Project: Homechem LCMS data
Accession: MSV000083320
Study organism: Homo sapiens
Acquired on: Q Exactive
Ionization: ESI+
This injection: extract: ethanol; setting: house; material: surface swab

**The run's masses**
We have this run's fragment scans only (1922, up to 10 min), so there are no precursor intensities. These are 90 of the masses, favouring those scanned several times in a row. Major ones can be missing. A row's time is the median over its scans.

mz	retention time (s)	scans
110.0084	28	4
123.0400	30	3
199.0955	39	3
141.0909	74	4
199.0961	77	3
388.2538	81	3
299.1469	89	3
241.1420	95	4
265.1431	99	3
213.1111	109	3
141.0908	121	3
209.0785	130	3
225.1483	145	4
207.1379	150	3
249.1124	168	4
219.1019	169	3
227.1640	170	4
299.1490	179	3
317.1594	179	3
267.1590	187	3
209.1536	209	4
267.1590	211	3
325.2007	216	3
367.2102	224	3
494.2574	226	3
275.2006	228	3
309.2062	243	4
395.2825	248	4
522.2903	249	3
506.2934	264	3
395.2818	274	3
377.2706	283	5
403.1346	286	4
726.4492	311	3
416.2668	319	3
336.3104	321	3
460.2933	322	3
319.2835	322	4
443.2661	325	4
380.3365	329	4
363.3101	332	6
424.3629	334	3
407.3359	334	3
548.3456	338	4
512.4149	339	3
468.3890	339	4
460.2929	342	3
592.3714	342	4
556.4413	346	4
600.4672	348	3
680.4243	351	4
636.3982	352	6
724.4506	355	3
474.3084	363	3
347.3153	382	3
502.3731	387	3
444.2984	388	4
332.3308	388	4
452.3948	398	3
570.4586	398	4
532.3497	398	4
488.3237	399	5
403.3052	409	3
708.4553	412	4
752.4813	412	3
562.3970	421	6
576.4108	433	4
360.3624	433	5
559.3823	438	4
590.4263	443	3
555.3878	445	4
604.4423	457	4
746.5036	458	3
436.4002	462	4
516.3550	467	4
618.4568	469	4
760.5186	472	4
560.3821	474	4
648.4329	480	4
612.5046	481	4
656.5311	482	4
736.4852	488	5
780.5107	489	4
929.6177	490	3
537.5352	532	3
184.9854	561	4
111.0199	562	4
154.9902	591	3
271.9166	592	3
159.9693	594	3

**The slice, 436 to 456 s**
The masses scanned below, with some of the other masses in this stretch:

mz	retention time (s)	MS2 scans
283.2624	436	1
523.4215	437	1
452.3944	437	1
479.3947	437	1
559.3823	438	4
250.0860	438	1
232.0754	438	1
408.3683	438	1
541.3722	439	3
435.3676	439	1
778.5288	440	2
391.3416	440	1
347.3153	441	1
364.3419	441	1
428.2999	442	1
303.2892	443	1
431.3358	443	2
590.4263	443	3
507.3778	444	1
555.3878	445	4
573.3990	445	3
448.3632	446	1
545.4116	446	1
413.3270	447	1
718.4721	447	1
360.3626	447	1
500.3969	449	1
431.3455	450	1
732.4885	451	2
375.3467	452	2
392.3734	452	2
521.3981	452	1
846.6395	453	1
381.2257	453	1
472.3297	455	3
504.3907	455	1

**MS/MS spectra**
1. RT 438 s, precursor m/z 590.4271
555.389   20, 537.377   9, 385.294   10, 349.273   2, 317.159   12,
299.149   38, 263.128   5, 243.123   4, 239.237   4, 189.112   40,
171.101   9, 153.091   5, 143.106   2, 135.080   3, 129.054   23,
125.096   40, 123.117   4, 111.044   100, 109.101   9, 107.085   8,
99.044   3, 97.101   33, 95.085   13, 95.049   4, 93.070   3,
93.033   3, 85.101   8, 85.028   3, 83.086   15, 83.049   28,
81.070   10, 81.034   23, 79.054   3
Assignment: Ion C31H60NO9+, likely [M+NH4]+ of C31H56O9; structure open. Estimated probability 0.82.
Assigned peaks:
  555.389 C31H55O8+
  537.377 C31H53O7+
  385.294 C22H41O5+
  317.159 C15H25O7+
  299.149 C15H23O6+
  263.128 C15H19O4+
  243.123 C12H19O5+
  239.237 C16H31O+
  189.112 C9H17O4+
  171.101 C9H15O3+
  153.091 C9H13O2+
  129.054 C6H9O3+
  125.096 C8H13O+
  111.044 C6H7O2+
  109.101 C8H13+
  107.085 C8H11+
  97.101 C7H13+
  95.085 C7H11+
  85.101 C6H13+
  83.086 C6H11+
  83.049 C5H7O+
  81.070 C6H9+
  81.034 C5H5O+

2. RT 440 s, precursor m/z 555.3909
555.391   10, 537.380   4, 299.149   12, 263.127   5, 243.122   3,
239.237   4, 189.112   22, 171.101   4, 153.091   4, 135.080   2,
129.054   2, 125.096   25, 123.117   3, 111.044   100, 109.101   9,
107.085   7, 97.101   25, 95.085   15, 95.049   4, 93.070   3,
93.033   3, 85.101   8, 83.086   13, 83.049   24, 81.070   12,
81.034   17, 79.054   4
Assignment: Elutes with scan 1, and the two masses fit one molecule, C31H56O9, as [M+NH4]+ there and [M+H-H2O]+ here. That would make the ion C31H55O8+.
Assigned peaks:
  555.391 C31H55O8+ precursor
  299.149 C15H23O6+
  263.127 C15H19O4+
  189.112 C9H17O4+
  125.096 C8H13O+
  111.044 C6H7O2+
  109.101 C8H13+
  107.085 C8H11+
  97.101 C7H13+
  95.085 C7H11+
  95.049 C6H7O+
  85.101 C6H13+
  83.086 C6H11+
  83.049 C5H7O+
  81.070 C6H9+
  81.034 C5H5O+
  79.054 C6H7+

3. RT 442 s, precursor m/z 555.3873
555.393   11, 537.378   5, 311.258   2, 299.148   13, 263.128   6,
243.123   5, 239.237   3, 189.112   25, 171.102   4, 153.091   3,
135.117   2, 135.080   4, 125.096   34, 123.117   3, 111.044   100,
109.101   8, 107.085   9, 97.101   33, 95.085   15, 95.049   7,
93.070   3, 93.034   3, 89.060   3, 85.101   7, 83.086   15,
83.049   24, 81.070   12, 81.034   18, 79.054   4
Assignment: Elutes with scan 1, and together they fit one molecule, C31H56O9, as [M+NH4]+ there and [M+H-H2O]+ here. So this ion is probably C31H55O8+.
Assigned peaks:
  555.393 C31H55O8+ precursor
  537.378 C31H53O7+
  299.148 C15H23O6+
  263.128 C15H19O4+
  243.123 C12H19O5+
  189.112 C9H17O4+
  171.102 C9H15O3+
  125.096 C8H13O+
  111.044 C6H7O2+
  109.101 C8H13+
  107.085 C8H11+
  97.101 C7H13+
  95.085 C7H11+
  95.049 C6H7O+
  85.101 C6H13+
  83.086 C6H11+
  83.049 C5H7O+
  81.070 C6H9+
  81.034 C5H5O+
  79.054 C6H7+

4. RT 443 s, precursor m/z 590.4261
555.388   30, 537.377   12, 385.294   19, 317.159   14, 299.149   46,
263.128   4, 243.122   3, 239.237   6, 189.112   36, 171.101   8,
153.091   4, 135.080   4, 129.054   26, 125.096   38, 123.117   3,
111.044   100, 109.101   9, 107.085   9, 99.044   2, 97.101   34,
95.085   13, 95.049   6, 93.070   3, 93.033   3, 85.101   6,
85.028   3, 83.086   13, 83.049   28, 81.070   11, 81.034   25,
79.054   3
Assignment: Ion C31H60NO9+, likely [M+NH4]+ of C31H56O9; structure open. Estimated probability 0.82.
Assigned peaks:
  555.388 C31H55O8+
  537.377 C31H53O7+
  385.294 C22H41O5+
  317.159 C15H25O7+
  299.149 C15H23O6+
  239.237 C16H31O+
  189.112 C9H17O4+
  171.101 C9H15O3+
  153.091 C9H13O2+
  129.054 C6H9O3+
  125.096 C8H13O+
  111.044 C6H7O2+
  109.101 C8H13+
  107.085 C8H11+
  97.101 C7H13+
  95.085 C7H11+
  95.049 C6H7O+
  85.101 C6H13+
  83.086 C6H11+
  83.049 C5H7O+
  81.070 C6H9+
  81.034 C5H5O+

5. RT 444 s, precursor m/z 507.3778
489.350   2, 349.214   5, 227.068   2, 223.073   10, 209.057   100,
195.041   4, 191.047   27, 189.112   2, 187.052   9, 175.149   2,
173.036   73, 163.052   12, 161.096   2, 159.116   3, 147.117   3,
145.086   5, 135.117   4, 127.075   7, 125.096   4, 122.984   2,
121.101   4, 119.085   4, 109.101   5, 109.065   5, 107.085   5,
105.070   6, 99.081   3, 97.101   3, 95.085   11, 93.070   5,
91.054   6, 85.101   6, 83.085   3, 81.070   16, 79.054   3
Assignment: By mass alone: 127.075 C7H11O2+, 109.101 C8H13+, 109.065 C7H9O+, 105.070 C8H9+, 95.085 C7H11+, 93.070 C7H9+, 91.054 C7H7+, 85.101 C6H13+, 81.070 C6H9+.

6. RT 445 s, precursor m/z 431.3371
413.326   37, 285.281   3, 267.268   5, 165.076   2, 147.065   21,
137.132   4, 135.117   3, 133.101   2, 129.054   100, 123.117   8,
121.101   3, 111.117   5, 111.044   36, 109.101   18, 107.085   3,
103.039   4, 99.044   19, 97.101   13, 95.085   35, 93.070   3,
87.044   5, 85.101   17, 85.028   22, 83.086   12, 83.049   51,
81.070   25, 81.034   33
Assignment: Best ion formula, uncertain: C24H47O6+. This ion alone may not settle the call. Estimated probability 0.89.
Assigned peaks:
  413.326 C24H45O5+
  267.268 C18H35O+
  147.065 C6H11O4+
  129.054 C6H9O3+
  123.117 C9H15+
  111.117 C8H15+
  111.044 C6H7O2+
  109.101 C8H13+
  99.044 C5H7O2+
  97.101 C7H13+
  95.085 C7H11+
  87.044 C4H7O2+
  85.101 C6H13+
  85.028 C4H5O2+
  83.086 C6H11+
  83.049 C5H7O+
  81.070 C6H9+
  81.034 C5H5O+

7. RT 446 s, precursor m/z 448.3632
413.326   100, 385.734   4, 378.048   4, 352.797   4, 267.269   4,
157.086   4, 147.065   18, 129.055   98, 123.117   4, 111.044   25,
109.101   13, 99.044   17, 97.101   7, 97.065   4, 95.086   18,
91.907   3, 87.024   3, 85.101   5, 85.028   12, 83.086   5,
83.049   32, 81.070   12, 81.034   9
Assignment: [M+NH4]+ of C24H46O6; probably Sorbitan stearate, CCCCCCCCCCCCCCCCCC(=O)OCC(O)C1OCC(O)C1O or a near isomer. Estimated probability 0.87.
Assigned peaks:
  413.326 C24H45O5+
  157.086 C8H13O3+
  147.065 C6H11O4+
  129.055 C6H9O3+
  123.117 C9H15+
  111.044 C6H7O2+
  109.101 C8H13+
  99.044 C5H7O2+
  97.101 C7H13+
  97.065 C6H9O+
  95.086 C7H11+
  85.101 C6H13+
  85.028 C4H5O2+
  83.086 C6H11+
  83.049 C5H7O+
  81.070 C6H9+
  81.034 C5H5O+

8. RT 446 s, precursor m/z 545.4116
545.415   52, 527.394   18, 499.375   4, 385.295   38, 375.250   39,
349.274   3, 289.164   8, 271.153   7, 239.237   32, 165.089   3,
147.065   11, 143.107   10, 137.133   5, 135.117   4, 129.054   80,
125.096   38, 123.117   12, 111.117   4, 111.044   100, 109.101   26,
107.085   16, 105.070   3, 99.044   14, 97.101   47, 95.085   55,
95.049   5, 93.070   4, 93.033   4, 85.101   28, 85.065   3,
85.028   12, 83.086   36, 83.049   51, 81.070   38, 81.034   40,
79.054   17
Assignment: Candidate ion formulas, none certain: C34H58O3P+ 0.62. If right, neutral C34H57O3P, [M+H]+. Assuming C34H58O3P+: fragments: 137.133 C10H17+, 123.117 C9H15+, 109.101 C8H13+, 107.085 C8H11+, 97.101 C7H13+, 95.085 C7H11+, 85.101 C6H13+, 83.086 C6H11+, 81.070 C6H9+, 79.054 C6H7+.

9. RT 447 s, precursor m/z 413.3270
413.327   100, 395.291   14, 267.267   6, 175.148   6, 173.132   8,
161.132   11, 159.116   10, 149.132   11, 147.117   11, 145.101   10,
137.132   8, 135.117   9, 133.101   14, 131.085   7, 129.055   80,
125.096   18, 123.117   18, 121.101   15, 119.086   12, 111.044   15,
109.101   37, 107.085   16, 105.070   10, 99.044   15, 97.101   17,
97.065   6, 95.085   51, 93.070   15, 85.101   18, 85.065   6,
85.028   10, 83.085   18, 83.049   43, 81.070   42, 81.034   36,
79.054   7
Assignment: Comes out with scan 7, and the two masses fit one molecule, C24H46O6, as [M+NH4]+ there and [M+H-H2O]+ here. Going by this scan only: Candidate ion formulas, none certain: C24H45O5+ 0.63. If right, neutral C24H44O5, [M+H]+. Assuming C24H45O5+: assigned ions: 267.267 C18H35O+, 175.148 C13H19+, 173.132 C13H17+, 161.132 C12H17+, 159.116 C12H15+, 149.132 C11H17+, 147.117 C11H15+, 145.101 C11H13+, 137.132 C10H17+, 135.117 C10H15+, 133.101 C10H13+, 131.085 C10H11+, 129.055 C6H9O3+, 125.096 C8H13O+, 123.117 C9H15+, 121.101 C9H13+, 119.086 C9H11+, 111.044 C6H7O2+, 109.101 C8H13+, 107.085 C8H11+, 105.070 C8H9+, 99.044 C5H7O2+, 97.101 C7H13+, 97.065 C6H9O+, 95.085 C7H11+, 93.070 C7H9+, 85.101 C6H13+, 85.065 C5H9O+, 85.028 C4H5O2+, 83.085 C6H11+, 83.049 C5H7O+, 81.070 C6H9+, 81.034 C5H5O+, 79.054 C6H7+. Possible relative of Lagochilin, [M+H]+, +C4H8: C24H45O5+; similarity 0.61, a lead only.

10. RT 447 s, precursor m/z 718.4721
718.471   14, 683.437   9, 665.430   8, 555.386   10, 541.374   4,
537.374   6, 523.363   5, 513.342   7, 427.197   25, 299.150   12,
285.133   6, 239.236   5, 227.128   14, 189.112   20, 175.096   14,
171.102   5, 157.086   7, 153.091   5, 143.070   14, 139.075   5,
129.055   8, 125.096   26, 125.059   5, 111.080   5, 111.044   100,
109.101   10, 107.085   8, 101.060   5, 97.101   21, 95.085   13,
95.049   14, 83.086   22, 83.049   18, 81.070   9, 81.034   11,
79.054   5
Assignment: Ion C37H68NO12+, likely [M+NH4]+ of C37H64O12; structure open. Estimated probability 0.78.
Assigned peaks:
  718.471 C37H68NO12+ precursor
  683.437 C37H63O11+
  523.363 C30H51O7+
  513.342 C28H49O8+
  299.150 C15H23O6+
  285.133 C14H21O6+
  239.236 C16H31O+
  227.128 C12H19O4+
  189.112 C9H17O4+
  175.096 C8H15O4+
  171.102 C9H15O3+
  157.086 C8H13O3+
  153.091 C9H13O2+
  143.070 C7H11O3+
  139.075 C8H11O2+
  129.055 C6H9O3+
  125.096 C8H13O+
  125.059 C7H9O2+
  111.080 C7H11O+
  111.044 C6H7O2+
  109.101 C8H13+
  107.085 C8H11+
  101.060 C5H9O2+
  97.101 C7H13+
  95.085 C7H11+
  95.049 C6H7O+
  83.086 C6H11+
  83.049 C5H7O+
  81.070 C6H9+
  81.034 C5H5O+
  79.054 C6H7+

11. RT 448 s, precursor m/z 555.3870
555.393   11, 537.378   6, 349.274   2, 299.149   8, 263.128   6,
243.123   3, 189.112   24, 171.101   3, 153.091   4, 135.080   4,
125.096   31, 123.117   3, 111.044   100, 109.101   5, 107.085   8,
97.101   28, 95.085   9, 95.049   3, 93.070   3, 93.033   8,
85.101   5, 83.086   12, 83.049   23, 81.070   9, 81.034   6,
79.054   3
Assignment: Appears at about the same time as scan 1, and together they fit one molecule, C31H56O9, as [M+NH4]+ there and [M+H-H2O]+ here. So this ion is probably C31H55O8+.
Assigned peaks:
  555.393 C31H55O8+ precursor
  537.378 C31H53O7+
  299.149 C15H23O6+
  263.128 C15H19O4+
  189.112 C9H17O4+
  125.096 C8H13O+
  111.044 C6H7O2+
  109.101 C8H13+
  107.085 C8H11+
  97.101 C7H13+
  95.085 C7H11+
  93.033 C6H5O+
  85.101 C6H13+
  83.086 C6H11+
  83.049 C5H7O+
  81.070 C6H9+
  81.034 C5H5O+

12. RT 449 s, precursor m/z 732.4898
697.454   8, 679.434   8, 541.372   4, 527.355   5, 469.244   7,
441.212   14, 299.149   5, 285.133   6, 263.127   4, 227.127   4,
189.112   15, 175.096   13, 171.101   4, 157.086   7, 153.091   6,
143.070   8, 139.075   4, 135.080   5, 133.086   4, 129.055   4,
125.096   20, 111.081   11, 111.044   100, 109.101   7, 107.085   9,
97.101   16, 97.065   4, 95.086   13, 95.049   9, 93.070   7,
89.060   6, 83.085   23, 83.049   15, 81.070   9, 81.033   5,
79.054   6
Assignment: Ion C38H70NO12+, likely [M+NH4]+ of C38H66O12; structure open. Estimated probability 0.77.
Assigned peaks:
  697.454 C38H65O11+
  527.355 C29H51O8+
  299.149 C15H23O6+
  285.133 C14H21O6+
  189.112 C9H17O4+
  175.096 C8H15O4+
  157.086 C8H13O3+
  153.091 C9H13O2+
  143.070 C7H11O3+
  135.080 C9H11O+
  133.086 C6H13O3+
  125.096 C8H13O+
  111.081 C7H11O+
  111.044 C6H7O2+
  109.101 C8H13+
  107.085 C8H11+
  97.101 C7H13+
  97.065 C6H9O+
  95.086 C7H11+
  95.049 C6H7O+
  93.070 C7H9+
  89.060 C4H9O2+
  83.085 C6H11+
  83.049 C5H7O+
  81.070 C6H9+
  81.033 C5H5O+
  79.054 C6H7+

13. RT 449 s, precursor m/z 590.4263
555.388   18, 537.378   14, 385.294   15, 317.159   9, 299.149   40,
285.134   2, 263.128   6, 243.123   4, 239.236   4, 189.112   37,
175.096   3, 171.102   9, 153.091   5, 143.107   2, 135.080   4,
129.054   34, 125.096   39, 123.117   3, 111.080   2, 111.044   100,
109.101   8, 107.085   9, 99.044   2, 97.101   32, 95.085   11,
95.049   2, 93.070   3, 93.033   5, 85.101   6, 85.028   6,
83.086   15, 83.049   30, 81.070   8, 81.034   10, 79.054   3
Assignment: Ion C31H60NO9+, likely [M+NH4]+ of C31H56O9; structure open. Estimated probability 0.82.
Assigned peaks:
  555.388 C31H55O8+
  537.378 C31H53O7+
  385.294 C22H41O5+
  317.159 C15H25O7+
  299.149 C15H23O6+
  263.128 C15H19O4+
  189.112 C9H17O4+
  171.102 C9H15O3+
  153.091 C9H13O2+
  135.080 C9H11O+
  129.054 C6H9O3+
  125.096 C8H13O+
  111.044 C6H7O2+
  109.101 C8H13+
  107.085 C8H11+
  97.101 C7H13+
  95.085 C7H11+
  93.033 C6H5O+
  85.101 C6H13+
  85.028 C4H5O2+
  83.086 C6H11+
  83.049 C5H7O+
  81.070 C6H9+
  81.034 C5H5O+

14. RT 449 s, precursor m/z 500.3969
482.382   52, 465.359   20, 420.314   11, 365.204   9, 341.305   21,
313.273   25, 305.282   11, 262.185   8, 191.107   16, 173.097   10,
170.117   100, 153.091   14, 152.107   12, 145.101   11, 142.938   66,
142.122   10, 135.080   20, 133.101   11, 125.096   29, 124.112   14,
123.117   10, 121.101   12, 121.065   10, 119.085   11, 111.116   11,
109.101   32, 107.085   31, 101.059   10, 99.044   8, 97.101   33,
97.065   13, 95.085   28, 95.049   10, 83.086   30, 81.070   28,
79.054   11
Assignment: Neutral losses: H2O + NH3 to 465.359. By mass alone: 152.107 C9H14NO+, 145.101 C11H13+, 135.080 C9H11O+, 133.101 C10H13+, 125.096 C8H13O+, 124.112 C8H14N+, 123.117 C9H15+, 121.101 C9H13+, 121.065 C8H9O+, 119.085 C9H11+, 111.116 C8H15+, 109.101 C8H13+, 107.085 C8H11+, 97.101 C7H13+, 97.065 C6H9O+, 95.085 C7H11+, 95.049 C6H7O+, 83.086 C6H11+, 81.070 C6H9+, 79.054 C6H7+.

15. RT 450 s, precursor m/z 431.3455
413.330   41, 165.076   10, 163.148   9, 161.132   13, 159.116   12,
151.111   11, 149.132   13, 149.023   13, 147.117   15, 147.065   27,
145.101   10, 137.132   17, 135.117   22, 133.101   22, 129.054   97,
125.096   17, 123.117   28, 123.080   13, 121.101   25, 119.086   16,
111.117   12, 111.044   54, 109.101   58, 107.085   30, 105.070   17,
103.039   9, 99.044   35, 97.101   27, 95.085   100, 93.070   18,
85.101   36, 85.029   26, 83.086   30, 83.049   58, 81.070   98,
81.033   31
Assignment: By mass alone: 163.148 C12H19+, 161.132 C12H17+, 159.116 C12H15+, 151.111 C10H15O+, 149.132 C11H17+, 147.117 C11H15+, 147.065 C6H11O4+, 145.101 C11H13+, 137.132 C10H17+, 135.117 C10H15+, 133.101 C10H13+, 129.054 C6H9O3+, 125.096 C8H13O+, 123.117 C9H15+, 123.080 C8H11O+, 121.101 C9H13+, 119.086 C9H11+, 111.117 C8H15+, 111.044 C6H7O2+, 109.101 C8H13+, 107.085 C8H11+, 105.070 C8H9+, 103.039 C4H7O3+, 99.044 C5H7O2+, 97.101 C7H13+, 95.085 C7H11+, 93.070 C7H9+, 85.101 C6H13+, 85.029 C4H5O2+, 83.086 C6H11+, 83.049 C5H7O+, 81.070 C6H9+, 81.033 C5H5O+.

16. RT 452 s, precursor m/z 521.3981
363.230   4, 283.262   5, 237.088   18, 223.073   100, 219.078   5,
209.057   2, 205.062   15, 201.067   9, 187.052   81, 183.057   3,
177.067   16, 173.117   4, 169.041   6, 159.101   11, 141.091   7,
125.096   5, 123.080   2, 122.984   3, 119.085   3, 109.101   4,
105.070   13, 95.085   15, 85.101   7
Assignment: By mass alone: 159.101 C8H15O3+, 141.091 C8H13O2+, 125.096 C8H13O+, 105.070 C8H9+, 95.085 C7H11+, 85.101 C6H13+.

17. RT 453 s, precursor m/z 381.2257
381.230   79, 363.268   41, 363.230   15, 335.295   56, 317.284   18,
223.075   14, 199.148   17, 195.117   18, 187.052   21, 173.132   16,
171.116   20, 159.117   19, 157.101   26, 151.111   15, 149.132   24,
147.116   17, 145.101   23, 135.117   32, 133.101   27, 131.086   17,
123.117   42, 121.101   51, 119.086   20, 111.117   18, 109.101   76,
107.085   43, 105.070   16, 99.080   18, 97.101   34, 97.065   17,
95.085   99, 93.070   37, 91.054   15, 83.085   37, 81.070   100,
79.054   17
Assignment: By mass alone: 173.132 C13H17+, 171.116 C13H15+, 159.117 C12H15+, 157.101 C12H13+, 149.132 C11H17+, 147.116 C11H15+, 145.101 C11H13+, 135.117 C10H15+, 133.101 C10H13+, 131.086 C10H11+, 123.117 C9H15+, 121.101 C9H13+, 119.086 C9H11+, 111.117 C8H15+, 109.101 C8H13+, 107.085 C8H11+, 105.070 C8H9+, 99.080 C6H11O+, 97.101 C7H13+, 97.065 C6H9O+, 95.085 C7H11+, 93.070 C7H9+, 91.054 C7H7+, 83.085 C6H11+, 81.070 C6H9+, 79.054 C6H7+. Candidate ion formulas, none certain: C21H33O6+ 0.11.

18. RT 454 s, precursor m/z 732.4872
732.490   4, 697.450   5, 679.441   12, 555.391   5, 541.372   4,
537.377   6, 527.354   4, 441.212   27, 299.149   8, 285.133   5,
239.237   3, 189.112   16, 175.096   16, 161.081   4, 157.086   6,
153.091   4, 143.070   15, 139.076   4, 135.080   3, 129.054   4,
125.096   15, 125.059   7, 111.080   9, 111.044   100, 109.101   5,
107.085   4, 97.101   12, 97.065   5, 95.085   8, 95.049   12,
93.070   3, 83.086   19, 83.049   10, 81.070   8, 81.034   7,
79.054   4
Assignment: Ion C38H70NO12+, likely [M+NH4]+ of C38H66O12; structure open. Estimated probability 0.77.
Assigned peaks:
  732.490 C38H70NO12+ precursor
  697.450 C38H65O11+
  679.441 C38H63O10+
  537.377 C31H53O7+
  299.149 C15H23O6+
  285.133 C14H21O6+
  189.112 C9H17O4+
  175.096 C8H15O4+
  161.081 C7H13O4+
  157.086 C8H13O3+
  143.070 C7H11O3+
  129.054 C6H9O3+
  125.096 C8H13O+
  125.059 C7H9O2+
  111.080 C7H11O+
  111.044 C6H7O2+
  109.101 C8H13+
  107.085 C8H11+
  97.101 C7H13+
  97.065 C6H9O+
  95.085 C7H11+
  95.049 C6H7O+
  83.086 C6H11+
  83.049 C5H7O+
  81.070 C6H9+
  81.034 C5H5O+

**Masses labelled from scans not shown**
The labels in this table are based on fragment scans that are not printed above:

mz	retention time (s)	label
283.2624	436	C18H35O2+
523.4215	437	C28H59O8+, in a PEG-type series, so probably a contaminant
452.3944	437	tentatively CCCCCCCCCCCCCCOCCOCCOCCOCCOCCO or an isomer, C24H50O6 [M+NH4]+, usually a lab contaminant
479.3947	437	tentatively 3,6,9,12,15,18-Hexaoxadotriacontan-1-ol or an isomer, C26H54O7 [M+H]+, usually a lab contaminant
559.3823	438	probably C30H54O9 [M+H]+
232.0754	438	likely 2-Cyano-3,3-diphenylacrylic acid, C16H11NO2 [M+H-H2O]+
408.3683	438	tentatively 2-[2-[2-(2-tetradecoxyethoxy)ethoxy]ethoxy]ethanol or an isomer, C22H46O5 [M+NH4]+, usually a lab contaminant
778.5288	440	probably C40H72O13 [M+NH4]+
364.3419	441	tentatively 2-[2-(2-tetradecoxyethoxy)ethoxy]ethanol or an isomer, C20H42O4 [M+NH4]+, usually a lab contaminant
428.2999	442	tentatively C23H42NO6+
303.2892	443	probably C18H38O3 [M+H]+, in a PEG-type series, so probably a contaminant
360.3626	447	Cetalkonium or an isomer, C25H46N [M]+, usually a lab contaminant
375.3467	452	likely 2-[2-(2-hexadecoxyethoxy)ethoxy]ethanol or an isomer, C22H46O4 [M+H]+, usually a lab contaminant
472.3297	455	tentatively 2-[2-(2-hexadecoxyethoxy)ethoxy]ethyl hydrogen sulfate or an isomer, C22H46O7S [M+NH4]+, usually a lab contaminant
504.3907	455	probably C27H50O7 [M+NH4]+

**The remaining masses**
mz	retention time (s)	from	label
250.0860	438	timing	probably [M+H]+ of the molecule that gives 232.0754 (likely 2-Cyano-3,3-diphenylacrylic acid)
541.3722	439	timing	probably [M+H-H2O]+ of the molecule that gives 559.3823 (C30H54O9)
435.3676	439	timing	probably [M+H]+ of the molecule that gives 452.3944 (tentatively CCCCCCCCCCCCCCOCCOCCOCCOCCOCCO or an isomer), usually a lab contaminant
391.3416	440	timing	probably [M+H]+ of the molecule that gives 408.3683 (C22H46O5), usually a lab contaminant
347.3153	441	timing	probably [M+H]+ of the molecule that gives 364.3419 (tentatively 2-[2-(2-tetradecoxyethoxy)ethoxy]ethanol or an isomer), usually a lab contaminant
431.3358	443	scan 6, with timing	probably [M+H]+ of the molecule that gives 448.3632 (likely Sorbitan stearate or an isomer), usually a lab contaminant
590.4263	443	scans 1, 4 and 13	probably C31H56O9 [M+NH4]+
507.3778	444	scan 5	unassigned
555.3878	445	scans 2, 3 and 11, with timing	probably [M+H-H2O]+ of the molecule that gives 590.4263 (C31H56O9)
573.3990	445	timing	probably [M+H]+ of the molecule that gives 590.4263 (C31H56O9)
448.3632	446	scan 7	likely Sorbitan stearate or an isomer, C24H46O6 [M+NH4]+, usually a lab contaminant
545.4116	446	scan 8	unassigned
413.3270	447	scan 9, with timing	probably [M+H-H2O]+ of the molecule that gives 448.3632 (likely Sorbitan stearate or an isomer), usually a lab contaminant
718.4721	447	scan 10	probably C37H64O12 [M+NH4]+
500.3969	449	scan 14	unassigned
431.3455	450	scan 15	unassigned
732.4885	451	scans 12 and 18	probably C38H66O12 [M+NH4]+
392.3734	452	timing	probably [M+NH4]+ of the molecule that gives 375.3467 (likely 2-[2-(2-hexadecoxyethoxy)ethoxy]ethanol or an isomer), usually a lab contaminant
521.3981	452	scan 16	unassigned
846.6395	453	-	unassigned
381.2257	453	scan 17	unassigned

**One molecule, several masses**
- At 437 s, 2 masses probably come from one molecule, tentatively CCCCCCCCCCCCCCOCCOCCOCCOCCOCCO or an isomer (C24H50O6), usually a lab contaminant: 452.3944 [M+NH4]+ and 435.3676 [M+H]+.
- At 438 s, 2 masses probably come from one molecule, C30H54O9: 559.3823 [M+H]+ and 541.3722 [M+H-H2O]+.
- At 438 s, 2 masses probably come from one molecule, likely 2-Cyano-3,3-diphenylacrylic acid (C16H11NO2): 232.0754 [M+H-H2O]+ and 250.0860 [M+H]+.
- At 438 s, 2 masses probably come from one molecule, tentatively 2-[2-[2-(2-tetradecoxyethoxy)ethoxy]ethoxy]ethanol or an isomer (C22H46O5), usually a lab contaminant: 408.3683 [M+NH4]+ and 391.3416 [M+H]+.
- At 441 s, 2 masses probably come from one molecule, tentatively 2-[2-(2-tetradecoxyethoxy)ethoxy]ethanol or an isomer (C20H42O4), usually a lab contaminant: 364.3419 [M+NH4]+ and 347.3153 [M+H]+.
- At 443 s, 3 masses probably come from one molecule, C31H56O9: 590.4263 [M+NH4]+, 573.3990 [M+H]+ and 555.3878 [M+H-H2O]+.
- At 446 s, 3 masses probably come from one molecule, likely Sorbitan stearate or an isomer (C24H46O6), usually a lab contaminant: 448.3632 [M+NH4]+, 431.3358 [M+H]+ and 413.3270 [M+H-H2O]+.
- At 452 s, 2 masses probably come from one molecule, likely 2-[2-(2-hexadecoxyethoxy)ethoxy]ethanol or an isomer (C22H46O4), usually a lab contaminant: 375.3467 [M+H]+ and 392.3734 [M+NH4]+.